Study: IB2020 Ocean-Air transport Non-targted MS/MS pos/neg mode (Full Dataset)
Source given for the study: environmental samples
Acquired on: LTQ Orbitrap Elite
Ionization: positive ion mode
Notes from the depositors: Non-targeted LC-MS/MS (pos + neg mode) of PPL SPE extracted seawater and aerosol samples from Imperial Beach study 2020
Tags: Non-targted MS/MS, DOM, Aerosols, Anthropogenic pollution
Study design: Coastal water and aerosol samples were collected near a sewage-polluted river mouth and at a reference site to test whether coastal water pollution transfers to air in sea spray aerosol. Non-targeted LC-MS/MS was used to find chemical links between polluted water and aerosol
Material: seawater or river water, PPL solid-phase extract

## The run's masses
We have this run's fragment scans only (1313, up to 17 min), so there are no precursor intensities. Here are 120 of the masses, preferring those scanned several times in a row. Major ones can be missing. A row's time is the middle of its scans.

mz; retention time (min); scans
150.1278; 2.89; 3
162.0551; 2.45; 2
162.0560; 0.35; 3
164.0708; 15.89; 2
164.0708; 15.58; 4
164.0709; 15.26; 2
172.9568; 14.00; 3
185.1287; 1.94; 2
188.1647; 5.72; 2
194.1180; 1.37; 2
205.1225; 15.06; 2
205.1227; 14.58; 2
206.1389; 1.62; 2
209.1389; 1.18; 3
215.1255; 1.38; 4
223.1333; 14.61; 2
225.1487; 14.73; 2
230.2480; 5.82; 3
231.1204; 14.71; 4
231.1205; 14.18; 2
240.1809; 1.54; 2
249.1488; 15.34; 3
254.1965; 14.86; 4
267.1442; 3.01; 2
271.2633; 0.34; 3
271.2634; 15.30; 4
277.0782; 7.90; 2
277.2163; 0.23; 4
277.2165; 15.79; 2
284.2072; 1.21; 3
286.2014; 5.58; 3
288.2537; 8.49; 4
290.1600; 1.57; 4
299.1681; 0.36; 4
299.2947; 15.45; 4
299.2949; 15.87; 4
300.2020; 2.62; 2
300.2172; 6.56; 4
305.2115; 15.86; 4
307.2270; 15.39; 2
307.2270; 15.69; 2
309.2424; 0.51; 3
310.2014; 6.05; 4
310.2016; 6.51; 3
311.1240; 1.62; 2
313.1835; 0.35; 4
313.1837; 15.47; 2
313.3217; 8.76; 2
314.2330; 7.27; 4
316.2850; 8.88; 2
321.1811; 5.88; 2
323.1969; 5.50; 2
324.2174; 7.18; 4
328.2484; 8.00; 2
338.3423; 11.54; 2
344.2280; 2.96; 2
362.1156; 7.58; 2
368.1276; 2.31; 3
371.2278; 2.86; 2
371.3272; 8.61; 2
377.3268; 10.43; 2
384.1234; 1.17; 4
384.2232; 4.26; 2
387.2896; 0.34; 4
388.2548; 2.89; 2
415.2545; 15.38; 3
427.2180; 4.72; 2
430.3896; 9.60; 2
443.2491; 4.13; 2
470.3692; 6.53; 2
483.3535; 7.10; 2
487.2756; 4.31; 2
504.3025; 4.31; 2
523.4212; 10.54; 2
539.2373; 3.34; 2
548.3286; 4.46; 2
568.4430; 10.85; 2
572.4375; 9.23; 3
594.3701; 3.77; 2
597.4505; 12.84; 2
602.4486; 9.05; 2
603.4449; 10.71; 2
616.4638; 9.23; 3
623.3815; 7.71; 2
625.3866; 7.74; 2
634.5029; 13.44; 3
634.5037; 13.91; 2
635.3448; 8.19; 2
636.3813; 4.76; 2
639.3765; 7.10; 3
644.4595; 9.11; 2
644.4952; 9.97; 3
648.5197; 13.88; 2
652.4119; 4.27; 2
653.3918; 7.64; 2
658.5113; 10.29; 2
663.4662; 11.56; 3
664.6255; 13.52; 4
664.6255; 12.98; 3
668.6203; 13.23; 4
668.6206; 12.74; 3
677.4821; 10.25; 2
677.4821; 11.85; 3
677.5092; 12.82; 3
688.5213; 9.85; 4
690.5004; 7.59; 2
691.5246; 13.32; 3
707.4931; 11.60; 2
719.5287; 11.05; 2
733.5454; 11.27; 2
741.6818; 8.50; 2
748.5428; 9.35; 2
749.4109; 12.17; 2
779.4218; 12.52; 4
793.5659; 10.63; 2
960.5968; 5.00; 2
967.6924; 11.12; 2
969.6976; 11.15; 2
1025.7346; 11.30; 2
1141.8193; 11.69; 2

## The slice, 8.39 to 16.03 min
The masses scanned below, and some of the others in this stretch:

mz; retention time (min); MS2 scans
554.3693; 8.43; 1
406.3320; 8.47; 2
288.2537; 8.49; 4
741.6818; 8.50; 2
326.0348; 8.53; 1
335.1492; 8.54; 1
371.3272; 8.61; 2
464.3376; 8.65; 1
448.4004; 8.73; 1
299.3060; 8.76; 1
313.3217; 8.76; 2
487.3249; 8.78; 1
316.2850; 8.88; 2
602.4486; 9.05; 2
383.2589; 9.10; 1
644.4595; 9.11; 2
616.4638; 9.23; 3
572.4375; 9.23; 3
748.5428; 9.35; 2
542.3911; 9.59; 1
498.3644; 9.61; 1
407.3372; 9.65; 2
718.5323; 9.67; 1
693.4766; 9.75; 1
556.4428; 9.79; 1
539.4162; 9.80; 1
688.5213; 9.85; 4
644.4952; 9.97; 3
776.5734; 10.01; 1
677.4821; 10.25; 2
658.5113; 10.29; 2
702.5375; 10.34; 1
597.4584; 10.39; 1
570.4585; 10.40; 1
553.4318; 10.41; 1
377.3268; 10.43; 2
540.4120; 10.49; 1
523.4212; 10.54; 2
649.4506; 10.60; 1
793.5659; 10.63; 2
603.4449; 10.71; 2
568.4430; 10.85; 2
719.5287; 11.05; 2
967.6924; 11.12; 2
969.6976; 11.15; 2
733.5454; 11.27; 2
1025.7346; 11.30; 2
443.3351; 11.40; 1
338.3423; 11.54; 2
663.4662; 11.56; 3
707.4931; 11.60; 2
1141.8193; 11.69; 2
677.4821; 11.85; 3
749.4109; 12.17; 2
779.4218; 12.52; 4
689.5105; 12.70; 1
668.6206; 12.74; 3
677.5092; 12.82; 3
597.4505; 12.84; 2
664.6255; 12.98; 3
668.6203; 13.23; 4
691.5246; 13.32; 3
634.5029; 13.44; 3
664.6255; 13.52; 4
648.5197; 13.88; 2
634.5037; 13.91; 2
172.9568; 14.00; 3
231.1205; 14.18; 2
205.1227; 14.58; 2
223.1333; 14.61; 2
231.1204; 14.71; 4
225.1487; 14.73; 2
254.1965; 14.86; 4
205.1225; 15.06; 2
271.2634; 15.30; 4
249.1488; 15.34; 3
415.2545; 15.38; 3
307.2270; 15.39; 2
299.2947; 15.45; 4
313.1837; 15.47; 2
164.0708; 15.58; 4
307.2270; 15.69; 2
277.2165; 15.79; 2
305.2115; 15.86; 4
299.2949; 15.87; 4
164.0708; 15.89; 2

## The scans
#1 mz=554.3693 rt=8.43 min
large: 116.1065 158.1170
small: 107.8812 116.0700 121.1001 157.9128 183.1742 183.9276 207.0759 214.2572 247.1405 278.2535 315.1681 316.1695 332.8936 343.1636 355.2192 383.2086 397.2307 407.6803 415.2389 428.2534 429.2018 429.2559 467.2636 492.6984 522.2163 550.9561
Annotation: Ion C30H52NO8+, likely [M+H]+ of C30H51NO8; structure open. Confidence 0.81.
Ranked candidates for C30H51NO8 [M+H]+:
  CCC1OC(=O)CC(O)C(C)C(OC2OC(C)CC(N(C)C)C2O)C(C)CC(C)C(=O)C=CC2(C)OC2C1C 37%
  CCC1OC(=O)C(C)=CC(C)C(OC2OC(C)CC(N(C)C)C2O)C(C)(OC)CC(C)C(=O)C(C)=CC1(C)O 17%
  Izenamicin B2, CCC1OC(=O)CC(O)C(C)C(OC2OC(C)CC(N(C)C)C2O)C(C)CC(C)C(=O)C=CC(C)=CC1CO 12%
  CCC1OC(=O)C(C)C(O)C(C)C(OC2OC(C)CC(N(C)C)C2O)C(C)(OC)CC(C)=C2OC1(C)C=C2C 5%
  something else 29%
Peak assignments:
  m/z 116.0700 C5H10NO2+
  m/z 116.1065 C6H14NO+
  m/z 121.1001 C9H13+
  m/z 158.1170 C8H16NO2+
  m/z 183.1742 C12H23O+
  m/z 467.2636 C25H39O8+ (C5H13N lost)

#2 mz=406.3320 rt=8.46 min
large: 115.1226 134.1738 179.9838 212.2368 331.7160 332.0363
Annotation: Ion C25H44NO3+, likely [M+H]+ of C25H43NO3; structure open.

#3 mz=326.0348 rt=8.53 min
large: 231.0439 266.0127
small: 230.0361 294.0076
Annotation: Ion C15H14Cl2NO3+, likely [M+H]+ of C15H13Cl2NO3; structure open. Confidence 1.00. Class: Benzene and substituted derivatives.
Ranked candidates for C15H13Cl2NO3 [M+H]+:
  COC(=O)Cc1ccccc1Nc1c(Cl)cc(O)cc1Cl (in silico) 8%
  methyl 2-[2-(2,6-dichloroanilino)-5-hydroxyphenyl]acetate, COC(=O)Cc1cc(O)ccc1Nc1c(Cl)cccc1Cl (in silico) 4%
  COC(=O)Cc1ccccc1Nc1c(Cl)ccc(O)c1Cl (in silico) 4%
  something else 84%
Peak assignments:
  m/z 230.0361 C13H9ClNO+ (C2H5ClO2 lost)
  m/z 231.0439 C13H10ClNO+•
  m/z 266.0127 C13H10Cl2NO+ (C2H4O2 lost)
  m/z 294.0076 C14H10Cl2NO2+ (CH4O lost)

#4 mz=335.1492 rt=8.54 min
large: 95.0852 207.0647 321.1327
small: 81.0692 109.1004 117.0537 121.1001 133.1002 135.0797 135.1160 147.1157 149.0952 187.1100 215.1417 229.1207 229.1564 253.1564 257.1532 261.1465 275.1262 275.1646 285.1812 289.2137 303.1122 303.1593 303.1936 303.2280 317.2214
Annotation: Ion C18H23O6+, likely [M+H]+ of C18H22O6; structure open. Confidence 0.84. Class: Isocoumarans.
Peak assignments:
  m/z 81.0692 C6H9+
  m/z 95.0852 C7H11+
  m/z 109.1004 C8H13+
  m/z 117.0537 C5H9O3+
  m/z 121.1001 C9H13+
  m/z 133.1002 C10H13+
  m/z 135.0797 C9H11O+
  m/z 135.1160 C10H15+
  m/z 147.1157 C11H15+ (C7H8O6 lost)
  m/z 149.0952 C10H13O+ (C8H10O5 lost)
  m/z 207.0647 C11H11O4+ (C7H12O2 lost)
  m/z 215.1417 C15H19O+ (C3H4O5 lost)
  m/z 229.1207 C15H17O2+ (C3H6O4 lost)
  m/z 257.1532 C17H21O2+ (CH2O4 lost)
  m/z 275.1262 C16H19O4+ (C2H4O2 lost)
  m/z 321.1327 C17H21O6+ (CH2 lost)

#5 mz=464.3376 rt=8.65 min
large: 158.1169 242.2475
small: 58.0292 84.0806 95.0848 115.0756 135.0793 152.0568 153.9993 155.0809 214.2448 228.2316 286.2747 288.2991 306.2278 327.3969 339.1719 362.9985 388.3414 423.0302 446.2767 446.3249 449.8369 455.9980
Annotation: Ion formula C27H46NO5+; adduct and structure open. Confidence 0.90.
Ranked candidates for C27H45NO5 [M+H]+:
  CC1CCC2N(C1)CC1C(C(O)CC3(O)C1CC1C3CC(O)C3CC(O)CCC31C)C2(C)O 17%
  something else 83%
Peak assignments:
  m/z 84.0806 C5H10N+
  m/z 95.0848 C7H11+
  m/z 115.0756 C6H11O2+
  m/z 135.0793 C9H11O+
  m/z 158.1169 C8H16NO2+
  m/z 228.2316 C14H30NO+
  m/z 242.2475 C15H32NO+
  m/z 446.3249 C27H44NO4+ (H2O lost)

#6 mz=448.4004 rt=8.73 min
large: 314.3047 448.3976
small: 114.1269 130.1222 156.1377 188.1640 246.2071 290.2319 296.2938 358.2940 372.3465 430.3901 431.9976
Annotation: Best formula C25H53NO5 as [M+H]+; not identified further.
Peak assignments:
  m/z 130.1222 C7H16NO+
  m/z 188.1640 C10H22NO2+
  m/z 314.3047 C19H40NO2+ (C6H14O3 lost)
  m/z 372.3465 C22H46NO3+ (C3H8O2 lost)
  m/z 448.3976 precursor

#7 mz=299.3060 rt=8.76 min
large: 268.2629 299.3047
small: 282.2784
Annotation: Ion C18H39N2O+, likely [M+H]+ of C18H38N2O; structure open. Confidence 0.91.
Peak assignments:
  m/z 268.2629 C17H34NO+ (CH5N lost)
  m/z 282.2784 C18H36NO+ (NH3 lost)
  m/z 299.3047 precursor

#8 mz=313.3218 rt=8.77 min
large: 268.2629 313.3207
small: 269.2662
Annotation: Ion C19H41N2O+, likely [M+H]+ of C19H40N2O; structure open. Confidence 0.91.
Ranked candidates for C19H40N2O [M+H]+:
  N-[3-(dimethylamino)propyl]tetradecanamide, CCCCCCCCCCCCCC(=O)NCCCN(C)C 44%
  N-[2-(dimethylamino)ethyl]pentadecanamide, CCCCCCCCCCCCCCC(=O)NCCN(C)C 10%
  N-[3-(dimethylamino)propyl]-2-hexyloctanamide, CCCCCCC(CCCCCC)C(=O)NCCCN(C)C 5%
  N-[2-(dimethylamino)ethyl]-N-methyltetradecanamide, CCCCCCCCCCCCCC(=O)N(C)CCN(C)C 4%
  something else 37%
Peak assignments:
  m/z 268.2629 C17H34NO+ (C2H7N lost)
  m/z 313.3207 precursor

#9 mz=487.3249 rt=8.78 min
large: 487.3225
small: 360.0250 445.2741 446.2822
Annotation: Ion formula probably C24H48NaO8+. Confidence 0.71.
Ranked candidates for C24H48O8 [M+Na]+:
  CCCCCCCCCCCC(=O)OCCOCCOCCOCCOCCOCCO 10%
  something else 90%
Peak assignments:
  m/z 445.2741 C21H42NaO8+ (C3H6 lost)
  m/z 487.3225 precursor

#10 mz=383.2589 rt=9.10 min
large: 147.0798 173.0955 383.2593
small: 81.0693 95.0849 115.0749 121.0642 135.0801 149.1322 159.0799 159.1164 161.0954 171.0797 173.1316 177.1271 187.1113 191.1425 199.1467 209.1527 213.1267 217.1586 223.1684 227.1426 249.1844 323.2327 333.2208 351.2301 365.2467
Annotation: Ion formula C25H35O3+; adduct and structure open. Confidence 1.00. Class: Steroids and steroid derivatives.
Peak assignments:
  m/z 81.0693 C6H9+
  m/z 95.0849 C7H11+
  m/z 115.0749 C6H11O2+
  m/z 121.0642 C8H9O+
  m/z 135.0801 C9H11O+
  m/z 147.0798 C10H11O+
  m/z 149.1322 C11H17+
  m/z 159.0799 C11H11O+
  m/z 159.1164 C12H15+
  m/z 161.0954 C11H13O+
  m/z 171.0797 C12H11O+
  m/z 173.0955 C12H13O+
  m/z 173.1316 C13H17+
  m/z 177.1271 C12H17O+
  m/z 187.1113 C13H15O+ (C12H20O2 lost)
  m/z 191.1425 C13H19O+ (C12H16O2 lost)
  m/z 199.1467 C15H19+ (C10H16O3 lost)
  m/z 209.1527 C13H21O2+ (C12H14O lost)
  m/z 213.1267 C15H17O+ (C10H18O2 lost)
  m/z 217.1586 C15H21O+ (C10H14O2 lost)
  m/z 223.1684 C14H23O2+ (C11H12O lost)
  m/z 227.1426 C16H19O+ (C9H16O2 lost)
  m/z 249.1844 C16H25O2+ (C9H10O lost)
  m/z 333.2208 C24H29O+
  m/z 351.2301 C24H31O2+ (CH4O lost)
  m/z 365.2467 C25H33O2+ (H2O lost)
  m/z 383.2593 precursor

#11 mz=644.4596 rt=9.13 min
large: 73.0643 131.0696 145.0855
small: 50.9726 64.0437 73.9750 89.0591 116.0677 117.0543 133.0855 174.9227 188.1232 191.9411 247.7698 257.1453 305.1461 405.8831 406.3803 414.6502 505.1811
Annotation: Ion C31H66NO12+, likely [M+NH4]+ of C31H62O12; structure open. Confidence 0.91.
Ranked candidates for C31H62O12 [M+NH4]+:
  CCCCCCCCOCCOCCOCCOCCOCCOCCOCCOCCOCCOCCC(=O)OCC 48%
  something else 52%
Peak assignments:
  m/z 73.0643 C4H9O+
  m/z 89.0591 C4H9O2+
  m/z 117.0543 C5H9O3+
  m/z 131.0696 C6H11O3+
  m/z 133.0855 C6H13O3+
  m/z 145.0855 C7H13O3+

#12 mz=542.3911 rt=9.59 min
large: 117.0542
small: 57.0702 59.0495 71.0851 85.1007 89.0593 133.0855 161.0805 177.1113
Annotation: Ion C26H56NO10+, likely [M+NH4]+ of C26H52O10; structure open. Confidence 0.98. Class: Carboxylic acids and derivatives.
Ranked candidates for C26H52O10 [M+NH4]+:
  CCCCCCCCCOCCOCCOCCOCCOCCOCCOCCOCC(=O)OC (in silico) 22%
  something else 78%
Peak assignments:
  m/z 59.0495 C3H7O+
  m/z 71.0851 C5H11+
  m/z 85.1007 C6H13+
  m/z 89.0593 C4H9O2+
  m/z 117.0542 C5H9O3+
  m/z 133.0855 C6H13O3+
  m/z 161.0805 C7H13O4+

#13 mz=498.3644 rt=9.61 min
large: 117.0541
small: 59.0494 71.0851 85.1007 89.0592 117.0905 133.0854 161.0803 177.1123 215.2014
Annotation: Ion C24H52NO9+, likely [M+NH4]+ of C24H48O9; structure open. Confidence 0.99.
Ranked candidates for C24H48O9 [M+NH4]+:
  CCCCCCCCCOCCOCCOCCOCCOCCOCCOCC(=O)OC (in silico) 22%
  something else 78%
Peak assignments:
  m/z 71.0851 C5H11+
  m/z 85.1007 C6H13+
  m/z 89.0592 C4H9O2+
  m/z 117.0541 C5H9O3+
  m/z 133.0854 C6H13O3+
  m/z 161.0803 C7H13O4+
  m/z 177.1123 C8H17O4+

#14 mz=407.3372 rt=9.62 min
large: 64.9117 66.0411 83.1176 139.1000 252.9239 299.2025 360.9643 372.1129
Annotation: Ion formula C22H47O6+; adduct and structure open. This scan alone may not settle the call.

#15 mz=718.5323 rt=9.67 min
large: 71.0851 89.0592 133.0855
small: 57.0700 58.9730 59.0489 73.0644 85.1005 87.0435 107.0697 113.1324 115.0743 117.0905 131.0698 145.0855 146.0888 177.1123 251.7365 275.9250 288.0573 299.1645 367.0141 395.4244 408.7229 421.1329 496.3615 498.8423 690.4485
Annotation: Ion C35H76NO13+, likely [M+NH4]+ of C35H72O13; structure open. Confidence 0.94.
Ranked candidates for C35H72O13 [M+NH4]+:
  CCCCCCCCCCCOCCOCCOCCOCCOCCOCCOCCOCCOCCOCCOCCOCCO 48%
  something else 52%
Peak assignments:
  m/z 57.0700 C4H9+
  m/z 71.0851 C5H11+
  m/z 73.0644 C4H9O+
  m/z 85.1005 C6H13+
  m/z 87.0435 C4H7O2+
  m/z 89.0592 C4H9O2+
  m/z 107.0697 C4H11O3+
  m/z 113.1324 C8H17+
  m/z 117.0905 C6H13O2+
  m/z 131.0698 C6H11O3+
  m/z 133.0855 C6H13O3+
  m/z 145.0855 C7H13O3+
  m/z 177.1123 C8H17O4+

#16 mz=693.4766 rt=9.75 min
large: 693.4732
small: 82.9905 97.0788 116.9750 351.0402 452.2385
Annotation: Ion formula probably C34H70NaO12+. This ion alone may not settle the call.

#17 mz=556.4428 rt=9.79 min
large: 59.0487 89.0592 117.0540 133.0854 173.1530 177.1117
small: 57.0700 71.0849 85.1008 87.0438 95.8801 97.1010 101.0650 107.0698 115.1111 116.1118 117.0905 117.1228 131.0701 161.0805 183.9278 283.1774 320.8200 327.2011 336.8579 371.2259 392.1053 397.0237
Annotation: [M+NH4]+ of C28H58O9; a weak lead is Octaethylene glycol monododecyl ether, CCCCCCCCCCCCOCCOCCOCCOCCOCCOCCOCCOCCO or something close to it. Confidence 0.64.
Peak assignments:
  m/z 57.0700 C4H9+
  m/z 59.0487 C3H7O+
  m/z 71.0849 C5H11+
  m/z 85.1008 C6H13+
  m/z 87.0438 C4H7O2+
  m/z 89.0592 C4H9O2+
  m/z 97.1010 C7H13+
  m/z 107.0698 C4H11O3+
  m/z 115.1111 C7H15O+
  m/z 117.0540 C5H9O3+
  m/z 117.0905 C6H13O2+
  m/z 133.0854 C6H13O3+
  m/z 161.0805 C7H13O4+
  m/z 173.1530 C10H21O2+
  m/z 177.1117 C8H17O4+
  m/z 327.2011 C14H31O8+
  m/z 371.2259 C16H35O9+ (C12H27N lost)

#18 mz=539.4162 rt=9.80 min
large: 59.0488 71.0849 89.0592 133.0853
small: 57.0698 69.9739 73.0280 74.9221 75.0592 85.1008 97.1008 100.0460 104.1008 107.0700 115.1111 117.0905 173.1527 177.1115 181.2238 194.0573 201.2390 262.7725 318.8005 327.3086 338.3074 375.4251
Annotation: Comes out with scan 17, and together they fit one molecule, C28H58O9, as [M+NH4]+ there and [M+H]+ here. The ion is then C28H59O9+.
Ranked candidates for C28H58O9 [M+H]+:
  Octaethylene glycol monododecyl ether, CCCCCCCCCCCCOCCOCCOCCOCCOCCOCCOCCOCCO 27%
  something else 73%
Peak assignments:
  m/z 57.0698 C4H9+
  m/z 59.0488 C3H7O+
  m/z 71.0849 C5H11+
  m/z 73.0280 C3H5O2+
  m/z 85.1008 C6H13+
  m/z 89.0592 C4H9O2+
  m/z 97.1008 C7H13+
  m/z 107.0700 C4H11O3+
  m/z 115.1111 C7H15O+
  m/z 117.0905 C6H13O2+
  m/z 133.0853 C6H13O3+
  m/z 173.1527 C10H21O2+
  m/z 177.1115 C8H17O4+

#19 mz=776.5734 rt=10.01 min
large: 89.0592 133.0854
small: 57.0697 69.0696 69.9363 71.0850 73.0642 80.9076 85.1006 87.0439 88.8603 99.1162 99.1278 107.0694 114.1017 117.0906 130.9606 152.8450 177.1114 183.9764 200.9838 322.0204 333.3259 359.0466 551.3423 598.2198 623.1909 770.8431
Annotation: Ion C38H82NO14+, likely [M+NH4]+ of C38H78O14; structure open. Confidence 0.82. Class: Organooxygen compounds.
Peak assignments:
  m/z 57.0697 C4H9+
  m/z 71.0850 C5H11+
  m/z 73.0642 C4H9O+
  m/z 85.1006 C6H13+
  m/z 87.0439 C4H7O2+
  m/z 89.0592 C4H9O2+
  m/z 107.0694 C4H11O3+
  m/z 117.0906 C6H13O2+
  m/z 133.0854 C6H13O3+
  m/z 177.1114 C8H17O4+

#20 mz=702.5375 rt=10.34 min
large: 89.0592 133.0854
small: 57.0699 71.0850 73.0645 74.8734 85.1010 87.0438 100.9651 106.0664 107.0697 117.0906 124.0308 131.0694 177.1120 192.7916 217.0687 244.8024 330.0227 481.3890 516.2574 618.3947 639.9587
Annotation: Ion C35H76NO12+, likely [M+NH4]+ of C35H72O12; structure open. Confidence 0.93.
Peak assignments:
  m/z 57.0699 C4H9+
  m/z 71.0850 C5H11+
  m/z 73.0645 C4H9O+
  m/z 85.1010 C6H13+
  m/z 87.0438 C4H7O2+
  m/z 89.0592 C4H9O2+
  m/z 107.0697 C4H11O3+
  m/z 117.0906 C6H13O2+
  m/z 131.0694 C6H11O3+
  m/z 133.0854 C6H13O3+
  m/z 177.1120 C8H17O4+

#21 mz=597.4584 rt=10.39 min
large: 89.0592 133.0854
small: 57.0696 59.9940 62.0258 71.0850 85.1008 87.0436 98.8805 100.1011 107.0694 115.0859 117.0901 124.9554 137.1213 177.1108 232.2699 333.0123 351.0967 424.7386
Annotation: Ion C31H65O10+, likely [M+H]+ of C31H64O10; structure open. Confidence 0.95.
Ranked candidates for C31H64O10 [M+H]+:
  CCCCCCCCCCCCCOCCOCCOCCOCCOCCOCCOCCOCCOCCO 29%
  CC(C)CCCCCCCCCCOCCOCCOCCOCCOCCOCCOCCOCCOCCO 6%
  CCCCCCCCCCC(C)COCCOCCOCCOCCOCCOCCOCCOCCOCCO 3%
  something else 62%
Peak assignments:
  m/z 57.0696 C4H9+
  m/z 71.0850 C5H11+
  m/z 85.1008 C6H13+
  m/z 87.0436 C4H7O2+
  m/z 89.0592 C4H9O2+
  m/z 107.0694 C4H11O3+
  m/z 117.0901 C6H13O2+
  m/z 133.0854 C6H13O3+
  m/z 177.1108 C8H17O4+

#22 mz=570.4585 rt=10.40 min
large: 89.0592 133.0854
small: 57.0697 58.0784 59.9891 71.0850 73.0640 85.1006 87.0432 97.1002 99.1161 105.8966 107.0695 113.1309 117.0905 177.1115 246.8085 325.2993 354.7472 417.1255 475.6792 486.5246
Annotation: [M+NH4]+ of C29H60O9; a weak lead is CCCCCCCCCCCCCOCCOCCOCCOCCOCCOCCOCCOCCO or something close to it. Confidence 0.52. Class: Organooxygen compounds.
Ranked candidates for C29H60O9 [M+NH4]+:
  CCCCCCCCCCCCCOCCOCCOCCOCCOCCOCCOCCOCCO 23%
  CC(C)CCCCCCCCCCOCCOCCOCCOCCOCCOCCOCCOCCO 10%
  something else 67%
Peak assignments:
  m/z 57.0697 C4H9+
  m/z 71.0850 C5H11+
  m/z 85.1006 C6H13+
  m/z 87.0432 C4H7O2+
  m/z 89.0592 C4H9O2+
  m/z 107.0695 C4H11O3+
  m/z 117.0905 C6H13O2+
  m/z 133.0854 C6H13O3+
  m/z 177.1115 C8H17O4+

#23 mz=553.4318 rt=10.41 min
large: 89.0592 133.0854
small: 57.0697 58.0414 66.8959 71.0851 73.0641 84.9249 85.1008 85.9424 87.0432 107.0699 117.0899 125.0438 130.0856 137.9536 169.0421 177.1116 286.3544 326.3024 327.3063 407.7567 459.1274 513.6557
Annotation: Elutes with scan 22, and the two masses fit one molecule, C29H60O9, as [M+NH4]+ there and [M+H]+ here. So this ion is probably C29H61O9+.
Ranked candidates for C29H60O9 [M+H]+:
  CCCCCCCCCCCCCOCCOCCOCCOCCOCCOCCOCCOCCO 27%
  CCCCCCC(C)CCCCCOCCOCCOCCOCCOCCOCCOCCOCCO (in silico) 3%
  something else 70%
Peak assignments:
  m/z 57.0697 C4H9+
  m/z 71.0851 C5H11+
  m/z 73.0641 C4H9O+
  m/z 85.1008 C6H13+
  m/z 87.0432 C4H7O2+
  m/z 89.0592 C4H9O2+
  m/z 117.0899 C6H13O2+
  m/z 133.0854 C6H13O3+
  m/z 177.1116 C8H17O4+

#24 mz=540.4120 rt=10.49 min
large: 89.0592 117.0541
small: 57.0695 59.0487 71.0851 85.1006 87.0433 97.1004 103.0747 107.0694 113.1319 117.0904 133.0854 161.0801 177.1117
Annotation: Likely CCCCCCCCCCCCOCCOCCOCCOCCOCCOCCOCC(=O)OC or a close isomer (C27H54O9, [M+NH4]+). Confidence 0.75.
Peak assignments:
  m/z 57.0695 C4H9+
  m/z 59.0487 C3H7O+
  m/z 71.0851 C5H11+
  m/z 85.1006 C6H13+
  m/z 89.0592 C4H9O2+
  m/z 117.0541 C5H9O3+
  m/z 117.0904 C6H13O2+
  m/z 133.0854 C6H13O3+
  m/z 161.0801 C7H13O4+
  m/z 177.1117 C8H17O4+

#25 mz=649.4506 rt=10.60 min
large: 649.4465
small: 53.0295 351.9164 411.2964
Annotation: Ion formula C32H66NaO11+; adduct and structure open. This ion alone may not settle the call.

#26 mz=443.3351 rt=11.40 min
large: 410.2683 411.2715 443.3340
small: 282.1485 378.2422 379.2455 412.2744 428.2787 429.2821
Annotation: Ion formula C23H48NaO6+; adduct and structure open. This ion alone may not settle the call. Some main peaks are unassigned, so the spectrum may be mixed.

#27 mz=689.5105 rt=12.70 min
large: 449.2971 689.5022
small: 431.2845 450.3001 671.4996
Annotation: Ion C38H70N2NaO7+, likely [M+Na]+ of C38H70N2O7; structure open. Confidence 0.97.
Peak assignments:
  m/z 449.2971 C23H42N2NaO5+
  m/z 689.5022 precursor

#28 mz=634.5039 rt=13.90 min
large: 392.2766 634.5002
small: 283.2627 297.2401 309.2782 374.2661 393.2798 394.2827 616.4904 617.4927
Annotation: Best formula C38H67NO6 as [M+H]+; not identified further.
Peak assignments:
  m/z 283.2627 C18H35O2+
  m/z 309.2782 C20H37O2+
  m/z 392.2766 C23H38NO4+
  m/z 616.4904 C38H66NO5+ (H2O lost)
  m/z 634.5002 precursor

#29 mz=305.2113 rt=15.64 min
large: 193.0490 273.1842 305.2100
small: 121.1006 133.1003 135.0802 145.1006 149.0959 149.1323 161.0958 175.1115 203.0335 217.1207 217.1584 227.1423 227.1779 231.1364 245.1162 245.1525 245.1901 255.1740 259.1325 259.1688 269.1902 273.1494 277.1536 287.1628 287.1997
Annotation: Ion formula C19H29O3+; adduct and structure open. Confidence 0.98.
Peak assignments:
  m/z 121.1006 C9H13+ (C10H16O3 lost)
  m/z 133.1003 C10H13+ (C9H16O3 lost)
  m/z 135.0802 C9H11O+ (C10H18O2 lost)
  m/z 145.1006 C11H13+ (C8H16O3 lost)
  m/z 149.0959 C10H13O+ (C9H16O2 lost)
  m/z 149.1323 C11H17+ (C8H12O3 lost)
  m/z 161.0958 C11H13O+ (C8H16O2 lost)
  m/z 175.1115 C12H15O+ (C7H14O2 lost)
  m/z 217.1207 C14H17O2+ (C5H12O lost)
  m/z 217.1584 C15H21O+ (C4H8O2 lost)
  m/z 227.1423 C16H19O+
  m/z 227.1779 C17H23+ (C2H6O3 lost)
  m/z 231.1364 C15H19O2+ (C4H10O lost)
  m/z 245.1525 C16H21O2+ (C3H8O lost)
  m/z 245.1901 C17H25O+ (C2H4O2 lost)
  m/z 255.1740 C18H23O+
  m/z 259.1688 C17H23O2+ (C2H6O lost)
  m/z 273.1842 C18H25O2+ (CH4O lost)
  m/z 287.1997 C19H27O2+ (H2O lost)
  m/z 305.2100 precursor

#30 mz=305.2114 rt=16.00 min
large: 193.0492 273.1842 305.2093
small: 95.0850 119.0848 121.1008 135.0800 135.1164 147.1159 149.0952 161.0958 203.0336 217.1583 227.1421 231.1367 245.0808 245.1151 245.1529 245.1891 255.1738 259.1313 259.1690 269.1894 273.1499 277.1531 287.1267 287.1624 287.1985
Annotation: Ion formula C19H29O3+; adduct and structure open. Confidence 0.98.
Peak assignments:
  m/z 95.0850 C7H11+
  m/z 119.0848 C9H11+ (C10H18O3 lost)
  m/z 121.1008 C9H13+ (C10H16O3 lost)
  m/z 135.0800 C9H11O+ (C10H18O2 lost)
  m/z 135.1164 C10H15+ (C9H14O3 lost)
  m/z 147.1159 C11H15+ (C8H14O3 lost)
  m/z 149.0952 C10H13O+ (C9H16O2 lost)
  m/z 161.0958 C11H13O+ (C8H16O2 lost)
  m/z 217.1583 C15H21O+ (C4H8O2 lost)
  m/z 227.1421 C16H19O+
  m/z 231.1367 C15H19O2+ (C4H10O lost)
  m/z 245.1529 C16H21O2+ (C3H8O lost)
  m/z 245.1891 C17H25O+ (C2H4O2 lost)
  m/z 255.1738 C18H23O+
  m/z 259.1690 C17H23O2+ (C2H6O lost)
  m/z 269.1894 C19H25O+ (2 H2O lost)
  m/z 273.1842 C18H25O2+ (CH4O lost)
  m/z 287.1985 C19H27O2+ (H2O lost)
  m/z 305.2093 precursor

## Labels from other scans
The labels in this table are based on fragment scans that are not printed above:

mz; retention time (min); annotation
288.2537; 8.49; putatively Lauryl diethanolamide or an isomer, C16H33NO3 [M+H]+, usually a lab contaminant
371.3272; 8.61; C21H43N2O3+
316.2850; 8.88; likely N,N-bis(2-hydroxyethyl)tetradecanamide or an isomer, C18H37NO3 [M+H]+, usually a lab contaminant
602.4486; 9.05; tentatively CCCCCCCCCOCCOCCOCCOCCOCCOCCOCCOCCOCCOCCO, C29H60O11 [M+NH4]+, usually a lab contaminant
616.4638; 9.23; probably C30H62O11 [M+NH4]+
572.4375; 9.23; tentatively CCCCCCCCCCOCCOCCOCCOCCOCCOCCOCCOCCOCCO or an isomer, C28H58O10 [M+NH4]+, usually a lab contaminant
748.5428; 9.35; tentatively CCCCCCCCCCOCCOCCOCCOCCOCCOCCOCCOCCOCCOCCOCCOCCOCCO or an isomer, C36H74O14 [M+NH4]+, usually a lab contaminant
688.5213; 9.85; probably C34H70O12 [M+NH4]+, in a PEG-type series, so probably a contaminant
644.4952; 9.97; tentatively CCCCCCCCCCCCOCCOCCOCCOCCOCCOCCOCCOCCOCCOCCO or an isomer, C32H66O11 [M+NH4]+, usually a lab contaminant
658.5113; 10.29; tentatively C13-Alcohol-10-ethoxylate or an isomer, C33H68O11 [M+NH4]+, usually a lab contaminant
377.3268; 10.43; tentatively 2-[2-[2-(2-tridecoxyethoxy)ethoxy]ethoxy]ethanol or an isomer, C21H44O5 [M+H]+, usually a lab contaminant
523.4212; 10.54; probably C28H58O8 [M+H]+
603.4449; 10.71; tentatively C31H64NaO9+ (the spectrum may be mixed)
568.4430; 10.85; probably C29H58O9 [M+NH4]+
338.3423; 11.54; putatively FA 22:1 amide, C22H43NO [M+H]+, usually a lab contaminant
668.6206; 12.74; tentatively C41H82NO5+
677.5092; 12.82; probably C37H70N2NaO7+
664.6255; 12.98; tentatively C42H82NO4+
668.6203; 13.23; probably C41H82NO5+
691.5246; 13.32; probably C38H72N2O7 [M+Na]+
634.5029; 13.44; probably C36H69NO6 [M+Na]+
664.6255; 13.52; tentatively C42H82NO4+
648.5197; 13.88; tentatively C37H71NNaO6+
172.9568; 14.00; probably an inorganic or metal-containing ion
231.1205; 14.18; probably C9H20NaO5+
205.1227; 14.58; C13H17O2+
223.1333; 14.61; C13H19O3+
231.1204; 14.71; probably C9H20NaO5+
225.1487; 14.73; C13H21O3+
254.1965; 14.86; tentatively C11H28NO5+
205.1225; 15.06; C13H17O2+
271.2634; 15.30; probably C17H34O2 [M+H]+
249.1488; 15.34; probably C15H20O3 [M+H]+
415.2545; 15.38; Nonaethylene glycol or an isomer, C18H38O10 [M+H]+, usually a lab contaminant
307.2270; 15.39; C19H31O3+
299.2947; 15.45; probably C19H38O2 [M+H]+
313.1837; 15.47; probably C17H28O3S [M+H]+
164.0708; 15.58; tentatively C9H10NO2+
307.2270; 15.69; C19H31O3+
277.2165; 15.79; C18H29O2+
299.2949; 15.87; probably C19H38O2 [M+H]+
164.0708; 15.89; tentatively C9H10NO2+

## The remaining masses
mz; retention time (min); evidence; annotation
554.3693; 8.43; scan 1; probably C30H51NO8 [M+H]+
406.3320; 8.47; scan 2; probably C25H43NO3 [M+H]+
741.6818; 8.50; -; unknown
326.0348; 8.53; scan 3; probably C15H13Cl2NO3 [M+H]+
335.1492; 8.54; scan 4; probably C18H22O6 [M+H]+
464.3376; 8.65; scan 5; C27H46NO5+
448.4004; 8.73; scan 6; probably C25H53NO5 [M+H]+
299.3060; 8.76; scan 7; probably C18H38N2O [M+H]+
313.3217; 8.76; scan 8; probably C19H40N2O [M+H]+
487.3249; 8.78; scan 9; tentatively C24H48NaO8+
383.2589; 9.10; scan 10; C25H35O3+
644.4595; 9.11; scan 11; probably C31H62O12 [M+NH4]+
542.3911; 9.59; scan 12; probably C26H52O10 [M+NH4]+
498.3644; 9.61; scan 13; probably C24H48O9 [M+NH4]+
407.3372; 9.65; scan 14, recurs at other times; probably C22H47O6+ (perhaps background, or a peak's tail)
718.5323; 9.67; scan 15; probably C35H72O13 [M+NH4]+
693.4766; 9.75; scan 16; tentatively C34H70NaO12+
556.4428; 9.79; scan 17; tentatively Octaethylene glycol monododecyl ether or an isomer, C28H58O9 [M+NH4]+, usually a lab contaminant
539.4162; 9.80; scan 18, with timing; probably [M+H]+ of the molecule that gives 556.4428 (tentatively Octaethylene glycol monododecyl ether or an isomer), usually a lab contaminant
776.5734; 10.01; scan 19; probably C38H78O14 [M+NH4]+, in a PEG-type series, so probably a contaminant
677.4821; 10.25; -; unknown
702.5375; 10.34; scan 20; probably C35H72O12 [M+NH4]+
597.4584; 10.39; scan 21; probably C31H64O10 [M+H]+
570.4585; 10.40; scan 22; tentatively CCCCCCCCCCCCCOCCOCCOCCOCCOCCOCCOCCOCCO or an isomer, C29H60O9 [M+NH4]+, usually a lab contaminant
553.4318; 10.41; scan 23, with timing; probably [M+H]+ of the molecule that gives 570.4585 (tentatively CCCCCCCCCCCCCOCCOCCOCCOCCOCCOCCOCCOCCO or an isomer), usually a lab contaminant
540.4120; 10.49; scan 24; likely CCCCCCCCCCCCOCCOCCOCCOCCOCCOCCOCC(=O)OC or an isomer, C27H54O9 [M+NH4]+, usually a lab contaminant
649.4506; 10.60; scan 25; probably C32H66NaO11+
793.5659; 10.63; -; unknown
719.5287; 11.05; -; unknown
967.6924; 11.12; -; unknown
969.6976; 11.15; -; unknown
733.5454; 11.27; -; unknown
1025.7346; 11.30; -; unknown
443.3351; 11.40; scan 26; probably C23H48NaO6+ (the spectrum may be mixed)
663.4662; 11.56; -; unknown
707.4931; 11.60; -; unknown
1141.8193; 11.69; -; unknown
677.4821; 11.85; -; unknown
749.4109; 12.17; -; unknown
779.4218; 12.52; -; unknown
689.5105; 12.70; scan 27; probably C38H70N2O7 [M+Na]+
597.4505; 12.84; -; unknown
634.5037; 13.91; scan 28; probably C38H67NO6 [M+H]+
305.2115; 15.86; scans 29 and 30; C19H29O3+

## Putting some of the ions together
- At 9.79 min, 2 masses probably come from one molecule, tentatively Octaethylene glycol monododecyl ether or an isomer (C28H58O9), usually a lab contaminant: 556.4428 [M+NH4]+ and 539.4162 [M+H]+.
- At 10.40 min, 2 masses probably come from one molecule, tentatively CCCCCCCCCCCCCOCCOCCOCCOCCOCCOCCOCCOCCO or an isomer (C29H60O9), usually a lab contaminant: 570.4585 [M+NH4]+ and 553.4318 [M+H]+.